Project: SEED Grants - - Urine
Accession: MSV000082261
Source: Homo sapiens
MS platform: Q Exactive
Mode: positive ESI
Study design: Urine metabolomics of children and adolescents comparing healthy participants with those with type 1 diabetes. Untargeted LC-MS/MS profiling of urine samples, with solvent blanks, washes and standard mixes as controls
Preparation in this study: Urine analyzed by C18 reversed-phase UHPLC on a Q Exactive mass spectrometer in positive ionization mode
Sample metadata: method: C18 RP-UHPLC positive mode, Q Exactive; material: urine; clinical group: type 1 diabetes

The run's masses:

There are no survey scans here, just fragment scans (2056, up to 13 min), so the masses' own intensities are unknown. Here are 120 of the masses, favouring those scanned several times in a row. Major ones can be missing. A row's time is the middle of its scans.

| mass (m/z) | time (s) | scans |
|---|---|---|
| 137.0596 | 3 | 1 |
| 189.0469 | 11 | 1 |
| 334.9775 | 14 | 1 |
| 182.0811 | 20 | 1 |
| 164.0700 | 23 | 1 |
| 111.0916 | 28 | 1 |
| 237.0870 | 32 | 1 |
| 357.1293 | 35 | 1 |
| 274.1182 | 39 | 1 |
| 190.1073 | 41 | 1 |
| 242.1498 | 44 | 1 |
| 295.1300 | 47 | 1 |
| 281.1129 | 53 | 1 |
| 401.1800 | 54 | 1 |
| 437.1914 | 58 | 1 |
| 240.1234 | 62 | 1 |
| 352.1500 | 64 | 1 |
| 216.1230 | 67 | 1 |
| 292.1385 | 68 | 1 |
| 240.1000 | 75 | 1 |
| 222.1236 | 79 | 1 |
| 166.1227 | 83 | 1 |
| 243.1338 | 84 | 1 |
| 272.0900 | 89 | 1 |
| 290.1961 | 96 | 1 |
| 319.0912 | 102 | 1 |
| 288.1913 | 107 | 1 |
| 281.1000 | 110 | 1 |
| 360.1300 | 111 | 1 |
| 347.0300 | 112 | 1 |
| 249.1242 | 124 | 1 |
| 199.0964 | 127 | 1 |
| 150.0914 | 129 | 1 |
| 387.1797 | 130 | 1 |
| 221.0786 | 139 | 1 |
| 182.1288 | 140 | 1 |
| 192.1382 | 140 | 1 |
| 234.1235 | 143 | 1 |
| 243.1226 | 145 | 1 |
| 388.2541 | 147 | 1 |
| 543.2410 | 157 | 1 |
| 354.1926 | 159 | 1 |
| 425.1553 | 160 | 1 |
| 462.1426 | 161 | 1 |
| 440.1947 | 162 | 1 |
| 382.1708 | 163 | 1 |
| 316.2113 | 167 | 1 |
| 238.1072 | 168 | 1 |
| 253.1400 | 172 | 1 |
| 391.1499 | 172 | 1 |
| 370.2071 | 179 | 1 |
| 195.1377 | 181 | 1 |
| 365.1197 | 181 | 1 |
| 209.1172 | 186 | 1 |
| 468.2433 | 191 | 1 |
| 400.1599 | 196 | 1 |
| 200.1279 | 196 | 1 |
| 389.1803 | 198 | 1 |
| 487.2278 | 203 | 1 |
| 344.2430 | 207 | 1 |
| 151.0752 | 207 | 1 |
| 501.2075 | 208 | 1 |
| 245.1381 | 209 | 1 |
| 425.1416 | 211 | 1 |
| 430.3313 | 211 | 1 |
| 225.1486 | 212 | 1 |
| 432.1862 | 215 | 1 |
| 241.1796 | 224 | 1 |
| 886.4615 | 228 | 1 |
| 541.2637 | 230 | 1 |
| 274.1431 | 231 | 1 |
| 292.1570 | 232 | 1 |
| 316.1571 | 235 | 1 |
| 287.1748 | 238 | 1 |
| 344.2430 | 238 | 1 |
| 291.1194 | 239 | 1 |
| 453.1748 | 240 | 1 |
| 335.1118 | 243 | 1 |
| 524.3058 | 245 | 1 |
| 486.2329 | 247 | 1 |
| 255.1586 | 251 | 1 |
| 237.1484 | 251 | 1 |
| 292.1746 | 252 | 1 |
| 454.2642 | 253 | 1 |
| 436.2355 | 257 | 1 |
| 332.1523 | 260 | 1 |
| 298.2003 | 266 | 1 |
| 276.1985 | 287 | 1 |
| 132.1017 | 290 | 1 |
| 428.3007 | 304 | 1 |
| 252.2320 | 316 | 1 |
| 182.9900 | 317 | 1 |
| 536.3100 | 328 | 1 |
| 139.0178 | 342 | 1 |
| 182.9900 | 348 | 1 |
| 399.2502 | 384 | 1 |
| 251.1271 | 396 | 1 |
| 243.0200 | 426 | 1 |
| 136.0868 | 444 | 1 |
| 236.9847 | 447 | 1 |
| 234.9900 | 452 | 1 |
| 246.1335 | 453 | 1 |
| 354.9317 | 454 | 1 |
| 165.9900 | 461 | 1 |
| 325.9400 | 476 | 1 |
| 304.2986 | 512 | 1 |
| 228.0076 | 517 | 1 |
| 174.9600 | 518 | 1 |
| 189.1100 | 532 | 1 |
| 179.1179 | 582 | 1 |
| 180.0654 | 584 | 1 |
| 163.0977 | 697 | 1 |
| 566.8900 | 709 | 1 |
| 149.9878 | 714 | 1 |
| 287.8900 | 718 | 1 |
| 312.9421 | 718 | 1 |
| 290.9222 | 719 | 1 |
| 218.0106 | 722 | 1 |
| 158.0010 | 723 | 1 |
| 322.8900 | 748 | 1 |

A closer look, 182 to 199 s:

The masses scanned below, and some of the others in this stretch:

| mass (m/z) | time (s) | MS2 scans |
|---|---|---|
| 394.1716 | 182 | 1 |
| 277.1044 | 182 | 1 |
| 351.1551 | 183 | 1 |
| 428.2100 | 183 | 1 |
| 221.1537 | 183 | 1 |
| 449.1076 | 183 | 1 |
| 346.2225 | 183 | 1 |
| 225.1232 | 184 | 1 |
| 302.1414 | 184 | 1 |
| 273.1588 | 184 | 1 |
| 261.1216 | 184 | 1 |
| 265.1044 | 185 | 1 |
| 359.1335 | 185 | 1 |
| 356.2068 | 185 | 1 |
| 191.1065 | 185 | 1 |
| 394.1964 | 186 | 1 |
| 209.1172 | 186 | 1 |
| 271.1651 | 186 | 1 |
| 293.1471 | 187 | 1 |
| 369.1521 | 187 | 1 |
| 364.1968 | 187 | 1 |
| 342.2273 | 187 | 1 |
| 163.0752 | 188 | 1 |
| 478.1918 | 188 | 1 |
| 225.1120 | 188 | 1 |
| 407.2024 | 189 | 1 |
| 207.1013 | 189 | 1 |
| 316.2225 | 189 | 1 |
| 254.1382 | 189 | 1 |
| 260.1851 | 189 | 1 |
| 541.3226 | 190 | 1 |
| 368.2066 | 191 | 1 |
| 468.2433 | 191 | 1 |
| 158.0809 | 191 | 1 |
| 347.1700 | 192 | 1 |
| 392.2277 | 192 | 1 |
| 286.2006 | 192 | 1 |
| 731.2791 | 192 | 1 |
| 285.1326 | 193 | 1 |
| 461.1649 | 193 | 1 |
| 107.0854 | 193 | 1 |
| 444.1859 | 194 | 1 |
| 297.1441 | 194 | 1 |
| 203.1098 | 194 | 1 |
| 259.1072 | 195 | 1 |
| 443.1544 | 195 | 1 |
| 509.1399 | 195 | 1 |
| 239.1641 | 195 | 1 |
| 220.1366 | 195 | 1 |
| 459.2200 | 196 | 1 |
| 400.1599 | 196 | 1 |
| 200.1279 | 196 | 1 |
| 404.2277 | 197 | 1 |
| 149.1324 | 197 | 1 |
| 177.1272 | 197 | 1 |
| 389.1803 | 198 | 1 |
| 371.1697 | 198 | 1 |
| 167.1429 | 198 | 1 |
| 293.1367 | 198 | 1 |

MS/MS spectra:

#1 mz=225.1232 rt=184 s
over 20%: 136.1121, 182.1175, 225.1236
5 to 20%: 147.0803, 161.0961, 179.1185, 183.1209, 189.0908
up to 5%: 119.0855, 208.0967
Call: Ion C11H17N2O3+, likely [M+H]+ of C11H16N2O3; structure open.
Peaks: 119.0855 C9H11+ loss of C2H6N2O3; 136.1121 C9H14N+ loss of C2H3NO3; 147.0803 C10H11O+ loss of CH6N2O2; 179.1185 C10H15N2O+ loss of CH2O2; 182.1175 C10H16NO2+ loss of HNCO; 208.0967 C11H14NO3+ loss of NH3; 225.1236 C11H17N2O3+ (precursor)

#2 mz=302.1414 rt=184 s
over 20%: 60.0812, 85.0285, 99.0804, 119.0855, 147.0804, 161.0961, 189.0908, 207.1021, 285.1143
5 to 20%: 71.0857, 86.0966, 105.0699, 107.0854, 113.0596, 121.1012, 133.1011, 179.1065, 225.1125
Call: Composition C14H24NO4S+; not identified further.
Peaks: 71.0857 C5H11+; 85.0285 C4H5O2+; 99.0804 C6H11O+; 105.0699 C8H9+ loss of C6H15NO4S; 107.0854 C8H11+ loss of C6H13NO4S; 113.0596 C6H9O2+ loss of C8H15NO2S; 119.0855 C9H11+ loss of C5H13NO4S; 121.1012 C9H13+ loss of C5H11NO4S; 133.1011 C10H13+ loss of C4H11NO4S; 147.0804 C10H11O+; 161.0961 C11H13O+; 179.1065 C11H15O2+ loss of C3H9NO2S; 189.0908 C12H13O2+; 207.1021 C12H15O3+; 225.1125 C12H17O4+ loss of C2H7NS

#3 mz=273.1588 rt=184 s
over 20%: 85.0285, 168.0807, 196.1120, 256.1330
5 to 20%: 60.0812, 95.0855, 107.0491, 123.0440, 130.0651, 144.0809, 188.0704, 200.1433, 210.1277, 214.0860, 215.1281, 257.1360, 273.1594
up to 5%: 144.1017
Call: Reads as calcium adduct ion (CaC10H28NO3Na+).

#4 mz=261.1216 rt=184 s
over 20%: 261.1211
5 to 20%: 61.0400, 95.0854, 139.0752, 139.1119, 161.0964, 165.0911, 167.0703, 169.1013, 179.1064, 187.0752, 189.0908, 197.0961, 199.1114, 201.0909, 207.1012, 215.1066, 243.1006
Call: Small ions: 139.1119 C9H15O+, 95.0854 C7H11+.

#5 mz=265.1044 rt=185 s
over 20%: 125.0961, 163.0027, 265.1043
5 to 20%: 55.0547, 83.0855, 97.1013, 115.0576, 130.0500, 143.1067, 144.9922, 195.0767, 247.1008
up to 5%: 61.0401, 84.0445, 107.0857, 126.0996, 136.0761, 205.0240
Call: Ion formula probably C12H18NaO5+. A better scan would help confirm this.

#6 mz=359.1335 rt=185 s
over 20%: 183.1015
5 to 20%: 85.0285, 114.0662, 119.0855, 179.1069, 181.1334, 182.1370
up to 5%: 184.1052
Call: Ion formula probably C16H23O9+. This spectrum alone may not be enough to confirm it.
Peaks: 85.0285 C4H5O2+; 119.0855 C9H11+; 179.1069 C11H15O2+ loss of C5H8O7; 183.1015 C10H15O3+ loss of C6H8O6

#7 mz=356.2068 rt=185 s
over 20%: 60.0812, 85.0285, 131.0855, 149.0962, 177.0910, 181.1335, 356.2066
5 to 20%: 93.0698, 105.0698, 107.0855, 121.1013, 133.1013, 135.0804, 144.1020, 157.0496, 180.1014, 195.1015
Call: Level 3: CAR 11:3;O2 | C18H29NO6 | [M+H]+.
Peaks: 60.0812 C3H10N+; 85.0285 C4H5O2+; 93.0698 C7H9+; 105.0698 C8H9+; 107.0855 C8H11+; 121.1013 C9H13+; 131.0855 C10H11+; 133.1013 C10H13+; 135.0804 C9H11O+; 144.1020 C7H14NO2+; 149.0962 C10H13O+; 157.0496 C7H9O4+ loss of C11H21NO2; 177.0910 C11H13O2+ loss of C7H17NO4; 180.1014 C10H14NO2+ loss of C8H16O4; 195.1015 C11H15O3+ loss of C7H15NO3; 356.2066 C18H30NO6+ (precursor)

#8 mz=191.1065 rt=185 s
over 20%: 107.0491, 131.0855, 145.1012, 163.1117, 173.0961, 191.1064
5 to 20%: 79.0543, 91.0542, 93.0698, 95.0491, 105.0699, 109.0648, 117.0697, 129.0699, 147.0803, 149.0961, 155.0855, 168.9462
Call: Composition C12H15O2+; not identified further. May be an in-source fragment.
Peaks: 79.0543 C6H7+ loss of C6H8O2; 91.0542 C7H7+ loss of C5H8O2; 93.0698 C7H9+ loss of C5H6O2; 95.0491 C6H7O+ loss of C6H8O; 105.0699 C8H9+ loss of C4H6O2; 107.0491 C7H7O+ loss of C5H8O; 109.0648 C7H9O+ loss of C5H6O; 117.0697 C9H9+ loss of C3H6O2; 129.0699 C10H9+ loss of C2H6O2; 131.0855 C10H11+ loss of C2H4O2; 145.1012 C11H13+ loss of CH2O2; 147.0803 C10H11O+ loss of C2H4O; 149.0961 C10H13O+ loss of C2H2O; 155.0855 C12H11+ loss of 2 H2O; 163.1117 C11H15O+ loss of CO; 173.0961 C12H13O+ loss of H2O; 191.1064 C12H15O2+ (precursor)

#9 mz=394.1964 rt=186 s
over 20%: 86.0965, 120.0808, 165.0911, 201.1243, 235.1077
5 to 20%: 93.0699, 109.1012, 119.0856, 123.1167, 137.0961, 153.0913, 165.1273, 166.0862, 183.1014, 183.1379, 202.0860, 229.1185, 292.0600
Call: Tentatively Leu-Phe-Asp, CC(C)CC(N)C(=O)NC(Cc1ccccc1)C(=O)NC(CC(=O)O)C(=O)O or a related isomer (C19H27N3O6, [M+H]+).
Peaks: 86.0965 C5H12N+; 93.0699 C7H9+; 109.1012 C8H13+; 119.0856 C9H11+; 120.0808 C8H10N+; 123.1167 C9H15+; 137.0961 C9H13O+; 153.0913 C9H13O2+; 165.0911 C10H13O2+; 165.1273 C11H17O+; 166.0862 C9H12NO2+; 183.1014 C10H15O3+; 183.1379 C11H19O2+; 201.1243 C9H17N2O3+ loss of C10H11NO3; 202.0860 C12H12NO2+ loss of C7H16N2O4; 229.1185 C10H17N2O4+ loss of C9H11NO2; 235.1077 C12H15N2O3+ loss of C7H13NO3

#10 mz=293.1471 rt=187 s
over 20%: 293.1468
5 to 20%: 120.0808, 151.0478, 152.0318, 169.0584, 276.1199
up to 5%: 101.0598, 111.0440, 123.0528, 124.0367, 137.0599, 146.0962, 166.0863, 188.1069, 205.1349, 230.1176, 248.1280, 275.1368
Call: Tentatively the lipid FA 8:1 amide of glutamine (C13H22N2O4, [M+Na]+).
Peaks: 101.0598 C5H9O2+ loss of C8H13N2NaO2; 111.0440 C6H7O2+ loss of C7H15N2NaO2; 120.0808 C8H10N+ loss of C5H12NNaO4; 123.0528 C4H8N2NaO+ loss of C9H14O3; 124.0367 C4H7NNaO2+ loss of C9H15NO2; 137.0599 C8H9O2+ loss of C5H13N2NaO2; 146.0962 C10H12N+; 151.0478 C5H8N2NaO2+ loss of C8H14O2; 152.0318 C5H7NNaO3+ loss of C8H15NO; 166.0863 C9H12NO2+ loss of C4H10NNaO2; 169.0584 C5H10N2NaO3+ loss of C8H12O; 188.1069 C12H14NO+; 275.1368 C13H20N2NaO3+ loss of H2O; 276.1199 C13H19NNaO4+ loss of NH3; 293.1468 C13H22N2NaO4+ (precursor)

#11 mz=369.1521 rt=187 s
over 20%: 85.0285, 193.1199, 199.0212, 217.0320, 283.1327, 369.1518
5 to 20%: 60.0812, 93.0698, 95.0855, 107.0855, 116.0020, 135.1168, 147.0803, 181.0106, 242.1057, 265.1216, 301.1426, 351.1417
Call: Ion formula probably C16H26NaO8+.
Peaks: 85.0285 C4H5O2+; 93.0698 C7H9+; 95.0855 C7H11+; 107.0855 C8H11+; 135.1168 C10H15+; 147.0803 C10H11O+; 181.0106 C6H6NaO5+ loss of C10H20O3; 193.1199 C10H18NaO2+ loss of C6H8O6; 199.0212 C6H8NaO6+ loss of C10H18O2; 217.0320 C6H10NaO7+ loss of C10H16O; 351.1417 C16H24NaO7+ loss of H2O; 369.1518 C16H26NaO8+ (precursor)

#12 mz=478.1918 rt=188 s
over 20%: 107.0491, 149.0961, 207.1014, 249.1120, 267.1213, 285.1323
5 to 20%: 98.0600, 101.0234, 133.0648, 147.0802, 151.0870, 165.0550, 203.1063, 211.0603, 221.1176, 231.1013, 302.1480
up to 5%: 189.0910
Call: Ion C20H32NO12+, likely [M+NH4]+ of C20H28O12; structure open.
Peaks: 101.0234 C4H5O3+; 107.0491 C7H7O+; 133.0648 C9H9O+; 147.0802 C10H11O+; 149.0961 C10H13O+; 165.0550 C9H9O3+; 189.0910 C12H13O2+; 203.1063 C13H15O2+; 207.1014 C12H15O3+; 211.0603 C10H11O5+; 221.1176 C13H17O3+; 231.1013 C14H15O3+; 249.1120 C14H17O4+; 285.1323 C14H21O6+ loss of C6H11NO6

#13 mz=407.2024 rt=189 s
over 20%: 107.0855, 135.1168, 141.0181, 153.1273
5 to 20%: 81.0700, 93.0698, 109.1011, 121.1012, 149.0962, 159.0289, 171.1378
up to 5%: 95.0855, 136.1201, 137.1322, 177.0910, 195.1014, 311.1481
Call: Ion formula probably C16H28N6NaO5+. This spectrum alone may not be enough to confirm it.
Peaks: 81.0700 C6H9+; 93.0698 C7H9+; 95.0855 C7H11+; 107.0855 C8H11+; 109.1011 C8H13+; 121.1012 C9H13+; 135.1168 C10H15+; 137.1322 C10H17+; 149.0962 C10H13O+; 153.1273 C10H17O+; 159.0289 C6H7O5+; 171.1378 C10H19O2+; 177.0910 C11H13O2+; 195.1014 C11H15O3+

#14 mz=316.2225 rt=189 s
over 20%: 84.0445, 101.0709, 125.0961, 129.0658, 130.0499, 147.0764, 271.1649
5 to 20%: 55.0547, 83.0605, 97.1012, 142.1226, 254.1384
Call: Ion C15H30N3O4+, likely [M+NH4]+ of C15H26N2O4; structure open. Class: Carboxylic acids and derivatives.
Peaks: 55.0547 C4H7+; 83.0605 C4H7N2+; 84.0445 C4H6NO+; 97.1012 C7H13+; 101.0709 C4H9N2O+; 125.0961 C8H13O+ loss of C7H17N3O3; 129.0658 C5H9N2O2+ loss of C10H21NO2; 130.0499 C5H8NO3+ loss of C10H22N2O; 142.1226 C8H16NO+ loss of C7H14N2O3; 147.0764 C5H11N2O3+ loss of C10H19NO; 271.1649 C13H23N2O4+ loss of C2H7N

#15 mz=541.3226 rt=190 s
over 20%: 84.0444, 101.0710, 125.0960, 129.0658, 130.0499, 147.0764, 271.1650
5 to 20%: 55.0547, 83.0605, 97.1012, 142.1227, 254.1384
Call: Comes out with scan 10, and together they fit one molecule, C13H22N2O4, as [M+Na]+ there and [2M+H]+ here. That would make the ion C26H45N4O8+.
Peaks: 55.0547 C4H7+; 83.0605 C4H7N2+; 84.0444 C4H6NO+; 97.1012 C7H13+; 101.0710 C4H9N2O+; 125.0960 C8H13O+; 129.0658 C5H9N2O2+; 130.0499 C5H8NO3+; 142.1227 C8H16NO+; 147.0764 C5H11N2O3+; 254.1384 C13H20NO4+; 271.1650 C13H23N2O4+

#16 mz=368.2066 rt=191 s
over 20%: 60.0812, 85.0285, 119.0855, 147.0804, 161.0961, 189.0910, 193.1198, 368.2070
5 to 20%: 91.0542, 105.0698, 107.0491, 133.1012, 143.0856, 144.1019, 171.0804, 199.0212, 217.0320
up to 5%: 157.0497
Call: Tentatively the lipid CAR 12:4;O2 (C19H29NO6, [M+H]+).
Peaks: 60.0812 C3H10N+; 85.0285 C4H5O2+; 91.0542 C7H7+; 105.0698 C8H9+; 107.0491 C7H7O+; 119.0855 C9H11+; 133.1012 C10H13+; 143.0856 C11H11+; 144.1019 C7H14NO2+; 147.0804 C10H11O+; 157.0497 C7H9O4+; 161.0961 C11H13O+; 171.0804 C12H11O+; 189.0910 C12H13O2+ loss of C7H17NO4; 368.2070 C19H30NO6+ (precursor)

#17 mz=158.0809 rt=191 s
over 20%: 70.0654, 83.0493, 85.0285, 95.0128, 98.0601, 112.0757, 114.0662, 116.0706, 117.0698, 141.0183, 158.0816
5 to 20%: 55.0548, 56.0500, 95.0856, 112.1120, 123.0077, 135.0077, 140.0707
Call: Ion C7H12NO3+, likely [M+H]+ of C7H11NO3; structure open.
Peaks: 55.0548 C4H7+ loss of C3H5NO3; 56.0500 C3H6N+ loss of C4H6O3; 70.0654 C4H8N+ loss of C3H4O3; 83.0493 C5H7O+ loss of C2H5NO2; 85.0285 C4H5O2+ loss of C3H7NO; 95.0128 C5H3O2+; 98.0601 C5H8NO+ loss of C2H4O2; 112.0757 C6H10NO+ loss of CH2O2; 140.0707 C7H10NO2+ loss of H2O; 158.0816 C7H12NO3+ (precursor)

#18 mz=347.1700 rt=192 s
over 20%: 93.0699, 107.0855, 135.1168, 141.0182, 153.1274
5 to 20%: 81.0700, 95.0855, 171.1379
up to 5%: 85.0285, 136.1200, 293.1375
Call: Ion C16H27O8+, likely [M+H]+ of C16H26O8; structure open.
Peaks: 81.0700 C6H9+; 85.0285 C4H5O2+; 93.0699 C7H9+; 95.0855 C7H11+; 107.0855 C8H11+; 135.1168 C10H15+; 141.0182 C6H5O4+; 153.1274 C10H17O+ loss of C6H10O7; 171.1379 C10H19O2+ loss of C6H8O6; 293.1375 C16H21O5+ loss of 3 H2O

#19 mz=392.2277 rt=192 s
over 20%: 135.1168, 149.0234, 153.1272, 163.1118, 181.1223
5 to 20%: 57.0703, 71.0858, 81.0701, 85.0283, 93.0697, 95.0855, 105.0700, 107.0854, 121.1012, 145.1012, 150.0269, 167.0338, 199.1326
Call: Ion formula probably C18H34NO8+. A better scan would help confirm this.
Peaks: 57.0703 C4H9+; 71.0858 C5H11+; 81.0701 C6H9+; 85.0283 C4H5O2+; 93.0697 C7H9+; 95.0855 C7H11+; 105.0700 C8H9+; 107.0854 C8H11+; 121.1012 C9H13+; 135.1168 C10H15+; 145.1012 C11H13+; 149.0234 C8H5O3+; 153.1272 C10H17O+; 163.1118 C11H15O+; 167.0338 C8H7O4+; 181.1223 C11H17O2+; 199.1326 C11H19O3+ loss of C7H15NO5

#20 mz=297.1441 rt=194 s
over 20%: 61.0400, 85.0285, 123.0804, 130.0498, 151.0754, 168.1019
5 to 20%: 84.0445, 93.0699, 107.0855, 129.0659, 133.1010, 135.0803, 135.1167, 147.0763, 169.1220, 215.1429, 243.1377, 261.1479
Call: Ion C14H21N2O5+, likely [M+H]+ of C14H20N2O5; structure open.
Peaks: 84.0445 C4H6NO+; 85.0285 C4H5O2+; 93.0699 C7H9+; 107.0855 C8H11+ loss of C6H10N2O5; 123.0804 C8H11O+ loss of C6H10N2O4; 129.0659 C5H9N2O2+ loss of C9H12O3; 130.0498 C5H8NO3+ loss of C9H13NO2; 133.1010 C10H13+ loss of C4H8N2O5; 135.0803 C9H11O+ loss of C5H10N2O4; 135.1167 C10H15+ loss of C4H6N2O5; 147.0763 C5H11N2O3+ loss of C9H10O2; 151.0754 C9H11O2+ loss of C5H10N2O3; 168.1019 C9H14NO2+ loss of C5H7NO3; 169.1220 C10H17O2+ loss of C4H4N2O3

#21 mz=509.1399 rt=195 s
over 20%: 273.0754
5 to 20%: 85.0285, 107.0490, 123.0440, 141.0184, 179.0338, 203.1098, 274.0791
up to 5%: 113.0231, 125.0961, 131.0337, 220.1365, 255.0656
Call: Small ions: 141.0184 C6H5O4+, 123.0440 C7H7O2+, 107.0490 C7H7O+, 85.0285 C4H5O2+. Candidate ion formulas, none certain: C17H30N2NaO12S+ 0.20.

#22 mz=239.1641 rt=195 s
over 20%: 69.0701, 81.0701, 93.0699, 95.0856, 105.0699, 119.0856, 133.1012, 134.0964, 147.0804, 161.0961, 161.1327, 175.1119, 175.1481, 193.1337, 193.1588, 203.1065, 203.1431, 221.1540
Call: Mass differences fit H2O to 221.1540, 2 H2O to 203.1431, CH2O2 to 193.1588, CH2O2 + H2O to 175.1481. Small ions: 161.1327 C12H17+, 133.1012 C10H13+, 119.0856 C9H11+, 105.0699 C8H9+, 95.0856 C7H11+, 93.0699 C7H9+, 81.0701 C6H9+, 69.0701 C5H9+.

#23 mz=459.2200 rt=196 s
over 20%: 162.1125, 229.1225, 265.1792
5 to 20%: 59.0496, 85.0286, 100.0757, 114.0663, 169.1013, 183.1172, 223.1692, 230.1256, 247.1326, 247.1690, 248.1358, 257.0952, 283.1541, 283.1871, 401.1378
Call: Small ions: 169.1013 C13H13+, 162.1125 C7H16NO3+, 114.0663 C4H8N3O+, 100.0757 C5H10NO+, 85.0286 C4H5O2+, 59.0496 C3H7O+.

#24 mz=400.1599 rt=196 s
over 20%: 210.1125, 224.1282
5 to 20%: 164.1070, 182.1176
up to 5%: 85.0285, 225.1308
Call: Ion C18H26NO9+, likely [M+H]+ of C18H25NO9; structure open.
Peaks: 85.0285 C4H5O2+; 164.1070 C10H14NO+; 182.1176 C10H16NO2+; 210.1125 C11H16NO3+ loss of C7H10O6; 224.1282 C12H18NO3+ loss of C6H8O6

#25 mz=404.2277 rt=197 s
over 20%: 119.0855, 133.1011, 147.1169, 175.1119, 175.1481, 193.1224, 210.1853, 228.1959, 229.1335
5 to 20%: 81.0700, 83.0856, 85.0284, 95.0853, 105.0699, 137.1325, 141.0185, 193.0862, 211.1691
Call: Ion formula probably C19H34NO8+.
Peaks: 81.0700 C6H9+; 83.0856 C6H11+; 85.0284 C4H5O2+; 95.0853 C7H11+; 105.0699 C8H9+; 119.0855 C9H11+; 133.1011 C10H13+; 137.1325 C10H17+; 141.0185 C6H5O4+; 147.1169 C11H15+; 175.1119 C12H15O+; 175.1481 C13H19+; 193.0862 C11H13O3+; 193.1224 C12H17O2+; 210.1853 C13H24NO+ loss of C6H10O7; 211.1691 C13H23O2+ loss of C6H11NO6; 228.1959 C13H26NO2+ loss of C6H8O6

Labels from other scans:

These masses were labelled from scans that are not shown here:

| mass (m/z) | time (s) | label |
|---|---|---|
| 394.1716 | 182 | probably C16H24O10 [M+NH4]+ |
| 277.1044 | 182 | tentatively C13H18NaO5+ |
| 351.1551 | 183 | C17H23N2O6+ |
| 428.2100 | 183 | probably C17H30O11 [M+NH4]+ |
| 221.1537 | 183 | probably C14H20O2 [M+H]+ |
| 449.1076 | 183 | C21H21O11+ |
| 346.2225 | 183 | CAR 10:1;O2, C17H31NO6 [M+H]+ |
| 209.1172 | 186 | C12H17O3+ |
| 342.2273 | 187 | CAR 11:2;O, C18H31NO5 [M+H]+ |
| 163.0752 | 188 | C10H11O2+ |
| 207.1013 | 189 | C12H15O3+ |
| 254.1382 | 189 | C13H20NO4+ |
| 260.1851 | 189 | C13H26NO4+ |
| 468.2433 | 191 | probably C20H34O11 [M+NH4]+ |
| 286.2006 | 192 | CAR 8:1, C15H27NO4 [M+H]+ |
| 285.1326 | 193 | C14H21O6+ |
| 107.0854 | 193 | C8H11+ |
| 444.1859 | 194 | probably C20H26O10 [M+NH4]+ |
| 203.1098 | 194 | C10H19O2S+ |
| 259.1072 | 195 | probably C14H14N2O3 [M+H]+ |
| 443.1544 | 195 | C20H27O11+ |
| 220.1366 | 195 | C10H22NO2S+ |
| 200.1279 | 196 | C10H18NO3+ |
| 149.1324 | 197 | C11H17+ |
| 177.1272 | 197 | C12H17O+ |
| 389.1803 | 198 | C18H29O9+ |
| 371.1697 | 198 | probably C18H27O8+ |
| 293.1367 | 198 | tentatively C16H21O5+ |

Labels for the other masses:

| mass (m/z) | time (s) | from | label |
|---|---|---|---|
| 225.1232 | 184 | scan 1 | probably C11H16N2O3 [M+H]+ |
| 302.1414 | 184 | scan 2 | C14H24NO4S+ |
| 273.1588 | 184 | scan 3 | probably a calcium adduct ion |
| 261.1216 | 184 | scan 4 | unlabelled |
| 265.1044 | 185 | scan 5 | tentatively C12H18NaO5+ |
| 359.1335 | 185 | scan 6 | tentatively C16H23O9+ |
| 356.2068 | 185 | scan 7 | CAR 11:3;O2, C18H29NO6 [M+H]+ |
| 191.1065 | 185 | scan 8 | C12H15O2+ |
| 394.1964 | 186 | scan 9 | tentatively Leu-Phe-Asp or an isomer, C19H27N3O6 [M+H]+ |
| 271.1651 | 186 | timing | probably [M+H]+ of the molecule that gives 293.1471 (tentatively FA 8:1 amide of glutamine) |
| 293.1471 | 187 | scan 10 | tentatively FA 8:1 amide of glutamine, C13H22N2O4 [M+Na]+ |
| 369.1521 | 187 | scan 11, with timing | probably [M+Na]+ of the molecule that gives 347.1700 (C16H26O8) |
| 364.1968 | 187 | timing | probably [M+NH4]+ of the molecule that gives 347.1700 (C16H26O8) |
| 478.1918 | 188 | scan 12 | probably C20H28O12 [M+NH4]+ |
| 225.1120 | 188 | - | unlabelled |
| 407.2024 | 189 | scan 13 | tentatively C16H28N6NaO5+ |
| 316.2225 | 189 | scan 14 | probably C15H26N2O4 [M+NH4]+ |
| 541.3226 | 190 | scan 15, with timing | probably [2M+H]+ of the molecule that gives 293.1471 (tentatively FA 8:1 amide of glutamine) |
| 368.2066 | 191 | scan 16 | tentatively CAR 12:4;O2, C19H29NO6 [M+H]+ |
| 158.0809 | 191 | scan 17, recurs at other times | probably C7H11NO3 [M+H]+ (perhaps background, or a peak's tail) |
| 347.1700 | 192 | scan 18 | probably C16H26O8 [M+H]+ |
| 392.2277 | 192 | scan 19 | tentatively C18H34NO8+ |
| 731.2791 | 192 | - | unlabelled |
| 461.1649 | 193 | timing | probably [M+H]+ of the molecule that gives 478.1918 (C20H28O12) |
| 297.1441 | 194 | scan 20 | probably C14H20N2O5 [M+H]+ |
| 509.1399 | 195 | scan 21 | unlabelled |
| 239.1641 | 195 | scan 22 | unlabelled |
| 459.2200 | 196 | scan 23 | unlabelled |
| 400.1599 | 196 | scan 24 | probably C18H25NO9 [M+H]+ |
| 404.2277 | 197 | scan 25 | tentatively C19H34NO8+ |
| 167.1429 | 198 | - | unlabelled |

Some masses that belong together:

- At 187 s, 3 masses probably come from one molecule, tentatively FA 8:1 amide of glutamine (C13H22N2O4): 293.1471 [M+Na]+, 271.1651 [M+H]+ and 541.3226 [2M+H]+.
- At 188 s, 2 masses probably come from one molecule, C20H28O12: 478.1918 [M+NH4]+ and 461.1649 [M+H]+.
- At 192 s, 3 masses probably come from one molecule, C16H26O8: 347.1700 [M+H]+, 369.1521 [M+Na]+ and 364.1968 [M+NH4]+.